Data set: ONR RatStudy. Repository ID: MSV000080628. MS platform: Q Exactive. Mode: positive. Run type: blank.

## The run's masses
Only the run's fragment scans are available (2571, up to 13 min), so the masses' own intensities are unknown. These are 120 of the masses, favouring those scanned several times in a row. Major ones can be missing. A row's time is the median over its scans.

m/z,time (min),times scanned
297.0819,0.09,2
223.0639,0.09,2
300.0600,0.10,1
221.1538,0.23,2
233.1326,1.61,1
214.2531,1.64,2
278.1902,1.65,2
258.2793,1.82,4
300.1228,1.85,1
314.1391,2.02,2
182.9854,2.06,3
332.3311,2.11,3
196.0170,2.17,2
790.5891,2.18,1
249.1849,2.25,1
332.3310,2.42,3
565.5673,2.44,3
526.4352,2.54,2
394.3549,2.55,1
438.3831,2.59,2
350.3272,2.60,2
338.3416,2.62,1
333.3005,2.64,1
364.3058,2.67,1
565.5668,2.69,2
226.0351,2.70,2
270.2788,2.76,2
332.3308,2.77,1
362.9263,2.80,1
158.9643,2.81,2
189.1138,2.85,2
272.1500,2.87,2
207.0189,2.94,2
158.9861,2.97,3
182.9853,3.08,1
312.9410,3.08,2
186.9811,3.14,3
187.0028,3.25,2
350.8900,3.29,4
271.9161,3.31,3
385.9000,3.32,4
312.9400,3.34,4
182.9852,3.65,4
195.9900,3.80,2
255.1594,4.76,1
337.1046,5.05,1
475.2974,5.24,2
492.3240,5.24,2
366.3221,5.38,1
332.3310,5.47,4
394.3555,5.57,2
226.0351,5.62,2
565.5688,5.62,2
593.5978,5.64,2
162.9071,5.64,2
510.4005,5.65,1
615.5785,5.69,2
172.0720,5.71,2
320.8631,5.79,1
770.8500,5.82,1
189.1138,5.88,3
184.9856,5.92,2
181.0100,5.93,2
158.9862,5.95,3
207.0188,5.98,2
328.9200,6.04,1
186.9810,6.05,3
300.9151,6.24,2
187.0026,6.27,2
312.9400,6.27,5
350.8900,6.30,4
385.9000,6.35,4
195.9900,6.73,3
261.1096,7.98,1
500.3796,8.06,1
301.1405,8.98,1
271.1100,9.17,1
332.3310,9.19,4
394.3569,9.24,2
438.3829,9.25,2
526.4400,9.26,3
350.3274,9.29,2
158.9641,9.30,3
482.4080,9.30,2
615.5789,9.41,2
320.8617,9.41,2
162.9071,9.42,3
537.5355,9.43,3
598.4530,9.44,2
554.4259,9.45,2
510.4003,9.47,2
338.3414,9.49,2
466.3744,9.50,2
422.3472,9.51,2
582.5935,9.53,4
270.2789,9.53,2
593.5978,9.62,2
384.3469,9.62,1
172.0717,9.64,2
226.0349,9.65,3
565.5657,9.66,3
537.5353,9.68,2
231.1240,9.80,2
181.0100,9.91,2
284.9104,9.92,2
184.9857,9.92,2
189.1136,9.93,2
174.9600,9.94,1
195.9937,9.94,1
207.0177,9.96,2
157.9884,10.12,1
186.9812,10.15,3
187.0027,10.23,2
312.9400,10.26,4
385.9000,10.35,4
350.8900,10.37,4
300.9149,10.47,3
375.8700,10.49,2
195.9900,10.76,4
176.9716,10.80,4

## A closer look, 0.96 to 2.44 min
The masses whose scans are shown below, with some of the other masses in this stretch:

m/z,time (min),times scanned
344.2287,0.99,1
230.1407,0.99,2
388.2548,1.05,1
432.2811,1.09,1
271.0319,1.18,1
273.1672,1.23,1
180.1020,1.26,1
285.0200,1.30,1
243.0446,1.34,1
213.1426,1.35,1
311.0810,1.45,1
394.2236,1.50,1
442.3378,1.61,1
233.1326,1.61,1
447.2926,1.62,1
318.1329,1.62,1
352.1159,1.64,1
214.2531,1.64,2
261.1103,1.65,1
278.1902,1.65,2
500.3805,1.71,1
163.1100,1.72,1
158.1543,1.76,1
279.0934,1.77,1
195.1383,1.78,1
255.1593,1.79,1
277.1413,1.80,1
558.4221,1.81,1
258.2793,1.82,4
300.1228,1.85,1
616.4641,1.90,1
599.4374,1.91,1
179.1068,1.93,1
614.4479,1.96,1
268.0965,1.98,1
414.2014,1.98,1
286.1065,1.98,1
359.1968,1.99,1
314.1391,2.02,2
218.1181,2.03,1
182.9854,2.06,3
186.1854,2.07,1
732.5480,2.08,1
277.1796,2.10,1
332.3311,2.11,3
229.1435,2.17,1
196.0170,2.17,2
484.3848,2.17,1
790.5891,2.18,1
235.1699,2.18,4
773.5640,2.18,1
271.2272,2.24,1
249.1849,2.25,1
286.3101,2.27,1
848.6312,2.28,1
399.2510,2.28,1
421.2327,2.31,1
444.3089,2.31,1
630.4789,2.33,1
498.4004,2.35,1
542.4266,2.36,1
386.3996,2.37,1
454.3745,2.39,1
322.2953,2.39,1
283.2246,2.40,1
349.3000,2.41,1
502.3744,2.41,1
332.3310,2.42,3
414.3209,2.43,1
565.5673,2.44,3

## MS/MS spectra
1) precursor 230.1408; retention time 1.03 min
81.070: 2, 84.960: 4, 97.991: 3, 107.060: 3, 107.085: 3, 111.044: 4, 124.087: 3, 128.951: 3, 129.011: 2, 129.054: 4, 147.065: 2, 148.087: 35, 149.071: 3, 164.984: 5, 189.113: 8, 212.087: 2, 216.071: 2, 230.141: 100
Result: Tentative composition C12H16N5+. (p = 0.61).
Candidates for C12H15N5 [M+H]+, with the chance of each:
- Cc1cc(Nc2cc(C)nc(C)n2)nc(C)n1: 34%
- none of these: 66%

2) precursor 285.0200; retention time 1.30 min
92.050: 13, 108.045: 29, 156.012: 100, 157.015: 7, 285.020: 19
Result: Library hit: Sulfachloropyridazine; C10H9ClN4O2S; [M+H]+; Nc1ccc(S(=O)(=O)Nc2ccc(Cl)nn2)cc1. The isomer Sulfaclozine (Nc1ccc(S(=O)(=O)Nc2cncc(Cl)n2)cc1) fits about as well. (Benzenoids > Benzene and substituted derivatives)

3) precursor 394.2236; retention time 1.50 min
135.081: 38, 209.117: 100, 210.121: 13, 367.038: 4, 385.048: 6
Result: [M+NH4]+ of C21H28O6, probably Bisphenol A bis(2,3-dihydroxypropyl) ether, CC(C)(c1ccc(OCC(O)CO)cc1)c1ccc(OCC(O)CO)cc1. (p = 0.89). Likely class: Benzene and substituted derivatives.
Candidates for C21H28O6 [M+NH4]+, with the chance of each:
- Bisphenol A bis(2,3-dihydroxypropyl) ether, CC(C)(c1ccc(OCC(O)CO)cc1)c1ccc(OCC(O)CO)cc1: 89%
- none of these: 11%

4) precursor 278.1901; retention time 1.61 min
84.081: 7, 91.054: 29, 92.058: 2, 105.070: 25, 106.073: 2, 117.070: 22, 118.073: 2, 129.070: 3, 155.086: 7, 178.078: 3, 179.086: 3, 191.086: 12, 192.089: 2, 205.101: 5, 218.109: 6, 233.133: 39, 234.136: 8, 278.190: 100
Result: Putatively Amitriptyline (C20H23N, [M+H]+): CN(C)CCC=C1c2ccccc2CCc2ccccc21 Stereochemistry is not determined. Belongs to Dibenzocycloheptenes.

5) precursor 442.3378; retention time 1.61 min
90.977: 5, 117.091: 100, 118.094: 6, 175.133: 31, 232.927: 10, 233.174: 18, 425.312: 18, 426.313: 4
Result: Precursor loses NH3 to 425.312. [M+NH4]+ of C21H44O8, probably PPG (7), CC(O)COC(C)COC(C)COC(C)COC(C)COC(C)COC(C)CO. (p = 0.74). Likely class: Organooxygen compounds.
Candidates for C21H44O8 [M+NH4]+, with the chance of each:
- PPG (7), CC(O)COC(C)COC(C)COC(C)COC(C)COC(C)COC(C)CO: 74%
- CC(O)COCC(C)OCC(C)OCC(C)OCC(C)OCC(C)OCC(C)O: 4%
- none of these: 22%

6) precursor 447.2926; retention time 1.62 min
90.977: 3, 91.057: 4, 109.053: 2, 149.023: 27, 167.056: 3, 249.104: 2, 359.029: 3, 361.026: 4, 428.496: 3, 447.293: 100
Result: Elutes with scan 5, and the two masses fit one molecule, C21H44O8, as [M+NH4]+ there and [M+Na]+ here. So this ion is probably C21H44NaO8+.

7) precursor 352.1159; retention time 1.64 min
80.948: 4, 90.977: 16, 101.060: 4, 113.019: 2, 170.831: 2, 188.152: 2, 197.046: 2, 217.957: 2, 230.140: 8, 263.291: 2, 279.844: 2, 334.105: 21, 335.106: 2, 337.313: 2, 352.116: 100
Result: Precursor loses H2O to 334.105. Composition C18H19NNaO5+; not identified further. This ion alone may not settle the call.

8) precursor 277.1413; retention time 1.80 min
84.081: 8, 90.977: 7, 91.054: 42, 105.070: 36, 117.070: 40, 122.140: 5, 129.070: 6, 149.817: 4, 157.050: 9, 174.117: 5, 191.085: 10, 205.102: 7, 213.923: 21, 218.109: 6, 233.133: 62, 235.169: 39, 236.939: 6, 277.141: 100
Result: No formula scored well. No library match.

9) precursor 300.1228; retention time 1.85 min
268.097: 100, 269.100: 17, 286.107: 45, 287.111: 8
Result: C17H18NO4+; most likely C17H17NO4 as [M+H]+. No structure assigned. (p = 0.97). Likely class: Coumarins and derivatives.
Candidates for C17H17NO4 [M+H]+, with the chance of each:
- COC(=O)c1cc2cc3c4c(c2oc1=O)CCCN4CCC3 (in silico): 20%
- none of these: 80%

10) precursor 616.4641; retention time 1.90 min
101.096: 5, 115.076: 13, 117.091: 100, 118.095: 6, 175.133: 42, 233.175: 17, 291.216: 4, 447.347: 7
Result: [M+NH4]+ of C30H62O11: PPG (10), CC(O)COC(C)COC(C)COC(C)COC(C)COC(C)COC(C)COC(C)COC(C)COC(C)CO, or an isomer much like it. (p = 0.94). Likely class: Organooxygen compounds.
Candidates for C30H62O11 [M+NH4]+, with the chance of each:
- PPG (10), CC(O)COC(C)COC(C)COC(C)COC(C)COC(C)COC(C)COC(C)COC(C)COC(C)CO: 24%
- CC(O)COC(C)COC(C)COC(C)COC(C)COCC(C)OCC(C)OCC(C)OCC(C)OCC(C)O: 10%
- none of these: 66%

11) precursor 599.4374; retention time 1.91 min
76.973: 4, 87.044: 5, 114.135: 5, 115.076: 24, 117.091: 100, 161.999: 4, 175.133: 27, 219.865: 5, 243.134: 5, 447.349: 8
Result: Appears at about the same time as scan 10, and together they fit one molecule, C30H62O11, as [M+NH4]+ there and [M+H]+ here. [M+H]+ of C30H62O11: PPG (10), CC(O)COC(C)COC(C)COC(C)COC(C)COC(C)COC(C)COC(C)COC(C)COC(C)CO, or an isomer much like it. (p = 0.94). Likely class: Organooxygen compounds.
Candidates for C30H62O11 [M+H]+, with the chance of each:
- PPG (10), CC(O)COC(C)COC(C)COC(C)COC(C)COC(C)COC(C)COC(C)COC(C)COC(C)CO: 49%
- CC(O)COC(C)COC(C)COC(C)COC(C)COCC(C)OCC(C)OCC(C)OCC(C)OCC(C)O: 9%
- none of these: 42%

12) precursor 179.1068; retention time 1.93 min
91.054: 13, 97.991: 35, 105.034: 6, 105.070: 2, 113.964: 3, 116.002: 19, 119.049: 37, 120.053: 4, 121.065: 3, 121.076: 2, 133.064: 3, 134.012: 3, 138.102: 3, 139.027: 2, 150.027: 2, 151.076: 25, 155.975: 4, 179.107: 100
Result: C11H15O2+; most likely C11H14O2 as [M+H]+. No structure assigned. (p = 0.94)

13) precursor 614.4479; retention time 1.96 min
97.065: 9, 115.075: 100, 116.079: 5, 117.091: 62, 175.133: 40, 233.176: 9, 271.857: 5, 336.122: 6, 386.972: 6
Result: C30H64NO11+; most likely C30H60O11 as [M+NH4]+. No structure assigned. (p = 0.94). Likely class: Organooxygen compounds.
Candidates for C30H60O11 [M+NH4]+, with the chance of each:
- CC(O)COC(C)COC(C)COC(C)COC(C)COC(C)COC(C)COC(C)COC(C)COCC1CO1 (in silico): 14%
- CC(CO)OCC(C)OCC(C)OCC(C)OCC(C)OCC(C)OCC(C)OCC(C)OCC(C)OCC1CO1 (in silico): 3%
- none of these: 83%

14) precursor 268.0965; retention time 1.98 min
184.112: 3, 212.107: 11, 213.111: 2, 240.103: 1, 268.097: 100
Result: Composition C16H14NO3+; not identified further. (p = 0.99) Likely class: Coumarins and derivatives. May be an in-source fragment.

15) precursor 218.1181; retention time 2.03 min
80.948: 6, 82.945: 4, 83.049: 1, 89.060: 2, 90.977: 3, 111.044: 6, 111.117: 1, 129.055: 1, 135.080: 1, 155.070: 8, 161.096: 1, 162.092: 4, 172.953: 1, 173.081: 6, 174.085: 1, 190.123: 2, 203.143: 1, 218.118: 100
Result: Precursor loses CO to 190.123. Tentative composition C13H16NO2+. The call may need more than this one scan.

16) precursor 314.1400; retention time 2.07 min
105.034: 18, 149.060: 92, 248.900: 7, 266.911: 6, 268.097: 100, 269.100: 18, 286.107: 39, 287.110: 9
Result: Composition C18H20NO4+; not identified further. (p = 1.00) Likely class: Coumarins and derivatives.

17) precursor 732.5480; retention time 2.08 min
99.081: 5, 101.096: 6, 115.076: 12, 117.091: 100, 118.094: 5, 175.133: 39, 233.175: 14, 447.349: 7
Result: [M+NH4]+ of C36H74O13; best candidate, uncertain: PPG (12), CC(O)COC(C)COC(C)COC(C)COC(C)COC(C)COC(C)COC(C)COC(C)COC(C)COC(C)COC(C)CO. (p = 0.68). Likely class: Organooxygen compounds.
Candidates for C36H74O13 [M+NH4]+, with the chance of each:
- PPG (12), CC(O)COC(C)COC(C)COC(C)COC(C)COC(C)COC(C)COC(C)COC(C)COC(C)COC(C)COC(C)CO: 68%
- OCCCOCCCOCCCOCCCOCCCOCCCOCCCOCCCOCCCOCCCOCCCOCCCO: 5%
- none of these: 27%

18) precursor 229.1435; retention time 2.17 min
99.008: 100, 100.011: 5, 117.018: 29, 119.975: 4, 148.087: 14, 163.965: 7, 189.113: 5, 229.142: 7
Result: C12H21O4+; most likely C12H20O4 as [M+H]+. No structure assigned. (p = 0.95) Likely class: Fatty Acyls.

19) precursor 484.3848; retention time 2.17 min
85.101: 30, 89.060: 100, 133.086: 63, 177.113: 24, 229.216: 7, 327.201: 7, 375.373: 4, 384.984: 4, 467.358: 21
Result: C24H54NO8+; most likely C24H50O8 as [M+NH4]+. No structure assigned. (p = 0.98). Likely class: Organooxygen compounds.
Candidates for C24H50O8 [M+NH4]+, with the chance of each:
- CCCCCCCCCCOCCOCCOCCOCCOCCOCCOCCO: 49%
- CC(C)CCCCCCCOCCOCCOCCOCCOCCOCCOCCO: 4%
- none of these: 47%

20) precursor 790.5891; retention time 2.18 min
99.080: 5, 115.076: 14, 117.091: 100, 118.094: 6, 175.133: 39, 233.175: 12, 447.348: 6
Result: [M+NH4]+ of C39H80O14; a weak lead is CC(O)COC(C)COC(C)COC(C)COC(C)COC(C)COC(C)COC(C)COC(C)COC(C)COC(C)COC(C)COC(C)CO or something close to it. (p = 0.52). Likely class: Organooxygen compounds.
Candidates for C39H80O14 [M+NH4]+, with the chance of each:
- CC(O)COC(C)COC(C)COC(C)COC(C)COC(C)COC(C)COC(C)COC(C)COC(C)COC(C)COC(C)COC(C)CO: 44%
- none of these: 56%

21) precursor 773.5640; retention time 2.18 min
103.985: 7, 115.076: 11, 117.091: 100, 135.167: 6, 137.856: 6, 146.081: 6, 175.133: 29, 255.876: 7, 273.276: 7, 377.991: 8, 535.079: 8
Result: Appears at about the same time as scan 20, and the two masses fit one molecule, C39H80O14, as [M+NH4]+ there and [M+H]+ here. So this ion is probably C39H81O14+.

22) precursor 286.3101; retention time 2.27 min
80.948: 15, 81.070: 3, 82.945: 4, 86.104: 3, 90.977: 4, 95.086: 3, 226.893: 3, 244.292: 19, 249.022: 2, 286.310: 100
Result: Tentative composition C18H40NO+. This scan alone may not settle the call.

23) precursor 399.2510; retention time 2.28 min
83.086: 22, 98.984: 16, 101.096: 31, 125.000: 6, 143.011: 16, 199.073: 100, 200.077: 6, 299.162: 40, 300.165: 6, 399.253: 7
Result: Neutral formula C18H39O7P ([M+H]+); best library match Tri(butoxyethyl)phosphate, SMILES CCCCOCCOP(=O)(OCCOCCCC)OCCOCCCC. Compound class: Organic acids and derivatives / Organic phosphoric acids and derivatives.

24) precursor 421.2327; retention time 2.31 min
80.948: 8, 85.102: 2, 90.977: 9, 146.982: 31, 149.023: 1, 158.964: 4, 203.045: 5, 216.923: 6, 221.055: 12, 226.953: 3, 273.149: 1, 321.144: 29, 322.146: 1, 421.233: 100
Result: Comes out with scan 23, and the two masses fit one molecule, C18H39O7P, as [M+H]+ there and [M+Na]+ here. The ion is then C18H39NaO7P+.

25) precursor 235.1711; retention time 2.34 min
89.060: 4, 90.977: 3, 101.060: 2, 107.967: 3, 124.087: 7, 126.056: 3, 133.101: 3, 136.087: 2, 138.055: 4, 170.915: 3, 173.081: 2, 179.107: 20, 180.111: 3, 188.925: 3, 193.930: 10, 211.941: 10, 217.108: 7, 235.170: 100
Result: No formula scored well. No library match.

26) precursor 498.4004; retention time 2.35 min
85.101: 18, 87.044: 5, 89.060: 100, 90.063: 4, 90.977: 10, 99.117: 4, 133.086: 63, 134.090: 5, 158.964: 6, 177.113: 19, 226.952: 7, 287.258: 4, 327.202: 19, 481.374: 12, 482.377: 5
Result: C25H56NO8+; most likely C25H52O8 as [M+NH4]+. No structure assigned. (p = 0.99). Likely class: Organooxygen compounds.
Candidates for C25H52O8 [M+NH4]+, with the chance of each:
- CCCCCCCCCCCOCCOCCOCCOCCOCCOCCOCCO: 51%
- none of these: 49%

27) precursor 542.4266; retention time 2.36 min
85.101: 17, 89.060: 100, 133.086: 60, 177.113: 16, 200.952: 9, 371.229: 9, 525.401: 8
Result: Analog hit: Polidocanol | CCCCCCCCCCCCOCCOCCOCCOCCOCCOCCOCCOCCOCCO | [M+NH4]+ | delta -58.0419 | -C3H6O. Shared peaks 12, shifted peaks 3. That gives C27H56O9 ([M+NH4]+). Treat the relationship as a lead only.

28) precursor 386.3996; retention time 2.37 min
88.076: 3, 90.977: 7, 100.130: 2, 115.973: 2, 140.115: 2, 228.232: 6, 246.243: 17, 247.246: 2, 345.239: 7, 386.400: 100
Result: Composition C24H52NO2+; not identified further. (p = 0.99)

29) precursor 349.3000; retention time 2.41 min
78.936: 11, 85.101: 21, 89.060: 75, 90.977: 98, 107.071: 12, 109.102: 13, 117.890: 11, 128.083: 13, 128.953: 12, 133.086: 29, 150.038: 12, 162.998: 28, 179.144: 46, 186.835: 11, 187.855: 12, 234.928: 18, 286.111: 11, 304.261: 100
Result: No formula scored well. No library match.

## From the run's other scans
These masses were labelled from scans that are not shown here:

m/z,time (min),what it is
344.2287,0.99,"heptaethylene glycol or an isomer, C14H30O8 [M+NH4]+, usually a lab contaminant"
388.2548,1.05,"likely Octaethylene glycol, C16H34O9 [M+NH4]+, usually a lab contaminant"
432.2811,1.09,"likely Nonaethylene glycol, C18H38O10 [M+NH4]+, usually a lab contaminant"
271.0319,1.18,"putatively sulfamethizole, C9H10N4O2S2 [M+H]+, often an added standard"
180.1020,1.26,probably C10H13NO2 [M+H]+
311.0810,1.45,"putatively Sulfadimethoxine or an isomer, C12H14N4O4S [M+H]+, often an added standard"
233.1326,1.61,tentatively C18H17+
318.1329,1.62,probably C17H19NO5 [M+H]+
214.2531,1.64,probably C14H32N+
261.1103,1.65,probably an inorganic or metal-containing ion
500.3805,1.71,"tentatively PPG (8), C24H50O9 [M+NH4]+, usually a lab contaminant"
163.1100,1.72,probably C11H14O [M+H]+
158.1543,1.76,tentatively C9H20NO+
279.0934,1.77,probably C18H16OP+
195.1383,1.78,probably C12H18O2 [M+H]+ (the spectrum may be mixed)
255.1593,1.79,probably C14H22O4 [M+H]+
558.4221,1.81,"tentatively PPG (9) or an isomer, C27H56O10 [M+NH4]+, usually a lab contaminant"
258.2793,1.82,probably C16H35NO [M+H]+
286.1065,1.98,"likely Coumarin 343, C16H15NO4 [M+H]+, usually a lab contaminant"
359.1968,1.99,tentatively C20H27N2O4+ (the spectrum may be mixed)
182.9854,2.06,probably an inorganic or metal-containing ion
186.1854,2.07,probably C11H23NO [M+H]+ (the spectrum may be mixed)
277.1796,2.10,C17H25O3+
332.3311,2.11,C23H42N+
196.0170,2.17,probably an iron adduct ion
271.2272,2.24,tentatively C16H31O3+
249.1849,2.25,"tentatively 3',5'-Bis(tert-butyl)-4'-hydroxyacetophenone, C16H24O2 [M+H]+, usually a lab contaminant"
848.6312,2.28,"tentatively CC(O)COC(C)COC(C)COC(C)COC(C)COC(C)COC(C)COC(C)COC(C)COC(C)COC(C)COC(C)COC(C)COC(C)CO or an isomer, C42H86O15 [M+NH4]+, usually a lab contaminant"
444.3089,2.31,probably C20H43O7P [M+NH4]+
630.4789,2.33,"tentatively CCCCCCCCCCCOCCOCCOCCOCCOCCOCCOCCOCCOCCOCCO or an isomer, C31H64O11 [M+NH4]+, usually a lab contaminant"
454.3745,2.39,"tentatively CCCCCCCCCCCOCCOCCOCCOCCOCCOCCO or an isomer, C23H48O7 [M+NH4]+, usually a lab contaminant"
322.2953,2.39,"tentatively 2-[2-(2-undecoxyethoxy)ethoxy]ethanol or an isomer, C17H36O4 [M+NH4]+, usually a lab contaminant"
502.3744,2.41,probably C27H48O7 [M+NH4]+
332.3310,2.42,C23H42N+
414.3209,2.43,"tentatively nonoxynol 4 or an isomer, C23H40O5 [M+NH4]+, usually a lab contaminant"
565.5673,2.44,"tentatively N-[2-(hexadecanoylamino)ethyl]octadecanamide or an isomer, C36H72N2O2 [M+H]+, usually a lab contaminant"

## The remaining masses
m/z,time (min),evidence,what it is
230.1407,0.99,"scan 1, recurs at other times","tentatively C12H16N5+ (perhaps background, or a peak's tail)"
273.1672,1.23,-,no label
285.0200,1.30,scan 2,"putatively Sulfachloropyridazine or an isomer, C10H9ClN4O2S [M+H]+, often an added standard"
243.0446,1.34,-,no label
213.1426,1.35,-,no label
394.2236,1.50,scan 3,"likely Bisphenol A bis(2,3-dihydroxypropyl) ether, C21H28O6 [M+NH4]+, usually a lab contaminant"
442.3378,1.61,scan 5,"likely PPG (7), C21H44O8 [M+NH4]+, usually a lab contaminant"
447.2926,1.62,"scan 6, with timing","probably [M+Na]+ of the molecule that gives 442.3378 (likely PPG (7)), usually a lab contaminant"
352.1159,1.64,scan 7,probably C18H19NNaO5+
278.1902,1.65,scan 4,"putatively Amitriptyline, C20H23N [M+H]+"
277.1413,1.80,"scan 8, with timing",probably [M+Na]+ of the molecule that gives 255.1593 (C14H22O4)
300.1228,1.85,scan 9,probably C17H17NO4 [M+H]+
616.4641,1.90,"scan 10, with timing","probably [M+NH4]+ of the molecule that gives 599.4374 (PPG (10) or an isomer), usually a lab contaminant"
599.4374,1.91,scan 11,"PPG (10) or an isomer, C30H62O11 [M+H]+, usually a lab contaminant"
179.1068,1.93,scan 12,probably C11H14O2 [M+H]+
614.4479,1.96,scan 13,probably C30H60O11 [M+NH4]+
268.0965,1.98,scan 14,C16H14NO3+
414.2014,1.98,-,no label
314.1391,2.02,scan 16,C18H20NO4+
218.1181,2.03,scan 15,tentatively C13H16NO2+
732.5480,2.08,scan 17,"tentatively PPG (12), C36H74O13 [M+NH4]+, usually a lab contaminant"
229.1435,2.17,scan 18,probably C12H20O4 [M+H]+
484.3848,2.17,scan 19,probably C24H50O8 [M+NH4]+
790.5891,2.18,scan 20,"tentatively CC(O)COC(C)COC(C)COC(C)COC(C)COC(C)COC(C)COC(C)COC(C)COC(C)COC(C)COC(C)COC(C)CO or an isomer, C39H80O14 [M+NH4]+, usually a lab contaminant"
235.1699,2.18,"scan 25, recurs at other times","no label (perhaps background, or a peak's tail)"
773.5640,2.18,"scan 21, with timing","probably [M+H]+ of the molecule that gives 790.5891 (C39H80O14), usually a lab contaminant"
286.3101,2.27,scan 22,tentatively C18H40NO+
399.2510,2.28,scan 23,"putatively Tri(butoxyethyl)phosphate, C18H39O7P [M+H]+, usually a lab contaminant"
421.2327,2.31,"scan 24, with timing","probably [M+Na]+ of the molecule that gives 399.2510 (putatively Tri(butoxyethyl)phosphate), usually a lab contaminant"
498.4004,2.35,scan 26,"probably C25H52O8 [M+NH4]+, in a PEG-type series, so probably a contaminant"
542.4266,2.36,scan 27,"probably C27H56O9 [M+NH4]+, in a PEG-type series, so probably a contaminant"
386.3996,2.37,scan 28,C24H52NO2+
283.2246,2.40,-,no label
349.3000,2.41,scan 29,no label

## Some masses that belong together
- At 1.61 min, 2 masses probably come from one molecule, likely PPG (7) (C21H44O8), usually a lab contaminant: 442.3378 [M+NH4]+ and 447.2926 [M+Na]+.
- At 1.79 min, 2 masses probably come from one molecule, C14H22O4: 255.1593 [M+H]+ and 277.1413 [M+Na]+.
- At 1.91 min, 2 masses probably come from one molecule, PPG (10) or an isomer (C30H62O11), usually a lab contaminant: 599.4374 [M+H]+ and 616.4641 [M+NH4]+.
- At 2.18 min, 2 masses probably come from one molecule, tentatively CC(O)COC(C)COC(C)COC(C)COC(C)COC(C)COC(C)COC(C)COC(C)COC(C)COC(C)COC(C)COC(C)CO or an isomer (C39H80O14), usually a lab contaminant: 790.5891 [M+NH4]+ and 773.5640 [M+H]+.
- At 2.28 min, 2 masses probably come from one molecule, putatively Tri(butoxyethyl)phosphate (C18H39O7P), usually a lab contaminant: 399.2510 [M+H]+ and 421.2327 [M+Na]+.